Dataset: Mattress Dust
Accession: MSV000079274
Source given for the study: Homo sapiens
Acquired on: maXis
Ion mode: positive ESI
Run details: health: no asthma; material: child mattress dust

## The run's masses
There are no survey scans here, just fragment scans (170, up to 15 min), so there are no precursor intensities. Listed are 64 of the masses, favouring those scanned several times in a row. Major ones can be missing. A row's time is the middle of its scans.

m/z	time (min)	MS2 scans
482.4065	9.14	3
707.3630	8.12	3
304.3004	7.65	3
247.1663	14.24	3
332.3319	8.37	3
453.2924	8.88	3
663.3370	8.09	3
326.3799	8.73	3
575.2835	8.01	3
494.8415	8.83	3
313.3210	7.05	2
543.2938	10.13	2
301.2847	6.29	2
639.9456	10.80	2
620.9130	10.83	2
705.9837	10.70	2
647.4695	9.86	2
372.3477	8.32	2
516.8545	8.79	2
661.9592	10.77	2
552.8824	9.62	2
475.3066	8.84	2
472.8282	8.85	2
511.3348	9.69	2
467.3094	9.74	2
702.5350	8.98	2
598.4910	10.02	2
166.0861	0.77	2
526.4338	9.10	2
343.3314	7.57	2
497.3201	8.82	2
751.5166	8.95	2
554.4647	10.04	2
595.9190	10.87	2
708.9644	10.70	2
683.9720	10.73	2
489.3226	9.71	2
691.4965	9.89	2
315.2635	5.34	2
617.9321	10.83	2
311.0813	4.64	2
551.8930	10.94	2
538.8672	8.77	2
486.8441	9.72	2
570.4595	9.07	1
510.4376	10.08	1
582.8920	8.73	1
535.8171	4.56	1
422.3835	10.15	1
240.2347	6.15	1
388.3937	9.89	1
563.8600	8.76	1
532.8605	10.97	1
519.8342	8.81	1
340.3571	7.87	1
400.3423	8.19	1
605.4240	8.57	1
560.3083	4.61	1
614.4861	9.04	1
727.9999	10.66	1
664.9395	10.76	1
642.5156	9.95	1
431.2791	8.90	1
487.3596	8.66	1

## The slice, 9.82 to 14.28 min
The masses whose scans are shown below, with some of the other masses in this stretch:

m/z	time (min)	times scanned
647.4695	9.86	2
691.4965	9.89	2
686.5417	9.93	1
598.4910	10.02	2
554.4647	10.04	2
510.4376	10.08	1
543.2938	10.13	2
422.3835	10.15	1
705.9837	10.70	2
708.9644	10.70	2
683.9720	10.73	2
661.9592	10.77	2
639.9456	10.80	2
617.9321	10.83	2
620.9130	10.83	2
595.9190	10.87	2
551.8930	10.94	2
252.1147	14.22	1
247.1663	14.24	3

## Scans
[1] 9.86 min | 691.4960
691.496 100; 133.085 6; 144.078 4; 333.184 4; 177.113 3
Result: Ion C35H72NaO11+, likely [M+Na]+ of C35H72O11; structure open. Another ion of the same compound would help confirm this. (p = 0.75)

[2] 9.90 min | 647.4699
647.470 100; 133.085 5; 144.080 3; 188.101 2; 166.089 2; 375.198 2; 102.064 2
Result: Ion formula probably C33H68NaO10+. A better scan would help confirm this.

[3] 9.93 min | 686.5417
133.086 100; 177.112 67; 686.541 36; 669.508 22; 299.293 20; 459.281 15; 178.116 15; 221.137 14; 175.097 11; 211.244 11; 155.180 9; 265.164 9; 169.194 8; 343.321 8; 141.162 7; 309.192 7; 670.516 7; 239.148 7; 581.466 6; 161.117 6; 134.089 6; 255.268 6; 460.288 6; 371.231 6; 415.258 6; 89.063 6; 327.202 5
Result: Appears at about the same time as scan 1, and together they fit one molecule, C35H72O11, as [M+Na]+ there and [M+NH4]+ here. That would make the ion C35H76NO11+.
Structure candidates for C35H72O11 [M+NH4]+, most likely first:
- CCCCCCCCCCCCCCCOCCOCCOCCOCCOCCOCCOCCOCCOCCOCCO: 33%
- something else: 67%
Peak assignments:
- m/z 141.162 C10H21+
- m/z 155.180 C11H23+
- m/z 161.117 C8H17O3+
- m/z 169.194 C12H25+
- m/z 175.097 C8H15O4+
- m/z 211.244 C15H31+
- m/z 221.137 C10H21O5+
- m/z 239.148 C10H23O6+
- m/z 255.268 C17H35O+
- m/z 265.164 C12H25O6+
- m/z 299.293 C19H39O2+
- m/z 309.192 C14H29O7+
- m/z 327.202 C14H31O8+
- m/z 343.321 C21H43O3+
- m/z 415.258 C18H39O10+
- m/z 459.281 C20H43O11+
- m/z 581.466 C31H65O9+
- m/z 669.508 C35H73O11+ (NH3 lost)
- m/z 670.516 C34H72NO11+ (CH4 lost)
- m/z 686.541 precursor

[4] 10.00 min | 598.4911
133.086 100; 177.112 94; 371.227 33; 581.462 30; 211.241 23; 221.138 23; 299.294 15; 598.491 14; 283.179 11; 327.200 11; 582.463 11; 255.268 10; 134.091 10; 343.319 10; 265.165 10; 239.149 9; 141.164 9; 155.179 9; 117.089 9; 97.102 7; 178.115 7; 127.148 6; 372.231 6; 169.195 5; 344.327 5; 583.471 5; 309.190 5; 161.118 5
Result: [M+NH4]+ of C31H64O9; a weak lead is CCCCCCCCCCCCCCCOCCOCCOCCOCCOCCOCCOCCOCCO or something close to it. (p = 0.51). Class: Organooxygen compounds.
Structure candidates for C31H64O9 [M+NH4]+, most likely first:
- CCCCCCCCCCCCCCCOCCOCCOCCOCCOCCOCCOCCOCCO: 41%
- something else: 59%
Peak assignments:
- m/z 97.102 C7H13+
- m/z 127.148 C9H19+
- m/z 141.164 C10H21+
- m/z 155.179 C11H23+
- m/z 161.118 C8H17O3+
- m/z 169.195 C12H25+
- m/z 211.241 C15H31+
- m/z 239.149 C10H23O6+
- m/z 255.268 C17H35O+
- m/z 265.165 C12H25O6+
- m/z 299.294 C19H39O2+
- m/z 309.190 C14H29O7+
- m/z 327.200 C14H31O8+
- m/z 371.227 C16H35O9+
- m/z 581.462 C31H65O9+ (NH3 lost)
- m/z 598.491 precursor

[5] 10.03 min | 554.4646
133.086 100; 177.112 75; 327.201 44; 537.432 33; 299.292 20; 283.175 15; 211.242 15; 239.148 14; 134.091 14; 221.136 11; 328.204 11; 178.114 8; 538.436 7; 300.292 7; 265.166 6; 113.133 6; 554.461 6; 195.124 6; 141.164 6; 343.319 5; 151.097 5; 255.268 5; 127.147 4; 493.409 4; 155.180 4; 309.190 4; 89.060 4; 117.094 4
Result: [M+NH4]+ of C29H60O8; a weak lead is CCCCCCCCCCCCCCCOCCOCCOCCOCCOCCOCCOCCO or something close to it. (p = 0.54). Class: Organooxygen compounds.
Peak assignments:
- m/z 113.133 C8H17+
- m/z 127.147 C9H19+
- m/z 141.164 C10H21+
- m/z 151.097 C6H15O4+
- m/z 155.180 C11H23+
- m/z 195.124 C8H19O5+
- m/z 211.242 C15H31+
- m/z 239.148 C10H23O6+
- m/z 255.268 C17H35O+
- m/z 265.166 C12H25O6+
- m/z 283.175 C12H27O7+
- m/z 299.292 C19H39O2+
- m/z 300.292 C18H38NO2+
- m/z 327.201 C14H31O8+
- m/z 493.409 C27H57O7+ (C2H7NO lost)
- m/z 537.432 C29H61O8+ (NH3 lost)
- m/z 554.461 precursor

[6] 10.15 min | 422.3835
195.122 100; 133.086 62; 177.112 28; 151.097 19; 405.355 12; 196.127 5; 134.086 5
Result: [M+NH4]+ of C23H48O5; a weak lead is 2-[2-[2-(2-pentadecoxyethoxy)ethoxy]ethoxy]ethanol, CCCCCCCCCCCCCCCOCCOCCOCCOCCO or something close to it. (p = 0.70). Class: Organooxygen compounds.
Peak assignments:
- m/z 151.097 C6H15O4+
- m/z 195.122 C8H19O5+
- m/z 405.355 C23H49O5+ (NH3 lost)

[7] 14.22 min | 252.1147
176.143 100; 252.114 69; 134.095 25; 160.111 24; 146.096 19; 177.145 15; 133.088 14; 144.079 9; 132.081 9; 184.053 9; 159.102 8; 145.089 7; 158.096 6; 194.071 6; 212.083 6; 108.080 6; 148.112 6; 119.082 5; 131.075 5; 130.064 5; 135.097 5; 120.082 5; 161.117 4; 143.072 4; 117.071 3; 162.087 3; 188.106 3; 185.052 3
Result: Formula candidates: C14H19ClNO+ 0.45.

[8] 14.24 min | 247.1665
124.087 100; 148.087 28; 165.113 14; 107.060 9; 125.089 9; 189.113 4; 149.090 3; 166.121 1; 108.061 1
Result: Ion formula probably C12H19N6+. (p = 0.74).
Peak assignments:
- m/z 107.060 C6H7N2+
- m/z 124.087 C6H10N3+
- m/z 148.087 C8H10N3+ (C4H9N3 lost)
- m/z 165.113 C8H13N4+ (C4H6N2 lost)

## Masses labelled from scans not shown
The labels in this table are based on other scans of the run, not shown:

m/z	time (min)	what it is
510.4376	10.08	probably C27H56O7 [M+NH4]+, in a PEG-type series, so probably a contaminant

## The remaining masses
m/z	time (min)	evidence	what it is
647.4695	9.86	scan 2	tentatively C33H68NaO10+
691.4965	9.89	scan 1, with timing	probably [M+Na]+ of the molecule that gives 686.5417 (C35H72O11), in a PEG-type series, so probably a contaminant
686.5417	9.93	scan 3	probably C35H72O11 [M+NH4]+, in a PEG-type series, so probably a contaminant
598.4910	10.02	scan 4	tentatively CCCCCCCCCCCCCCCOCCOCCOCCOCCOCCOCCOCCOCCO or an isomer, C31H64O9 [M+NH4]+, usually a lab contaminant
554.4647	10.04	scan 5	tentatively CCCCCCCCCCCCCCCOCCOCCOCCOCCOCCOCCOCCO or an isomer, C29H60O8 [M+NH4]+, usually a lab contaminant
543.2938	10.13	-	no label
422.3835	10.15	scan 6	tentatively 2-[2-[2-(2-pentadecoxyethoxy)ethoxy]ethoxy]ethanol or an isomer, C23H48O5 [M+NH4]+, usually a lab contaminant
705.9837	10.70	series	probably a PEG-type polymer or detergent, one of a series 44.026 Da apart in neutral mass
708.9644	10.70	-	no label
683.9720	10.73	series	probably a PEG-type polymer or detergent, one of a series 44.026 Da apart in neutral mass
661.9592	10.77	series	probably a PEG-type polymer or detergent, one of a series 44.026 Da apart in neutral mass
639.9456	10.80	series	probably a PEG-type polymer or detergent, one of a series 44.026 Da apart in neutral mass
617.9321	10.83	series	probably a PEG-type polymer or detergent, one of a series 44.026 Da apart in neutral mass
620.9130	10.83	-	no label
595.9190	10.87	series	probably a PEG-type polymer or detergent, one of a series 44.026 Da apart in neutral mass
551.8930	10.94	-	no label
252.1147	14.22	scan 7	no label
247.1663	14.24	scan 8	tentatively C12H19N6+

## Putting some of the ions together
- At 9.93 min, 2 masses probably come from one molecule, C35H72O11, in a PEG-type series, so probably a contaminant: 686.5417 [M+NH4]+ and 691.4965 [M+Na]+.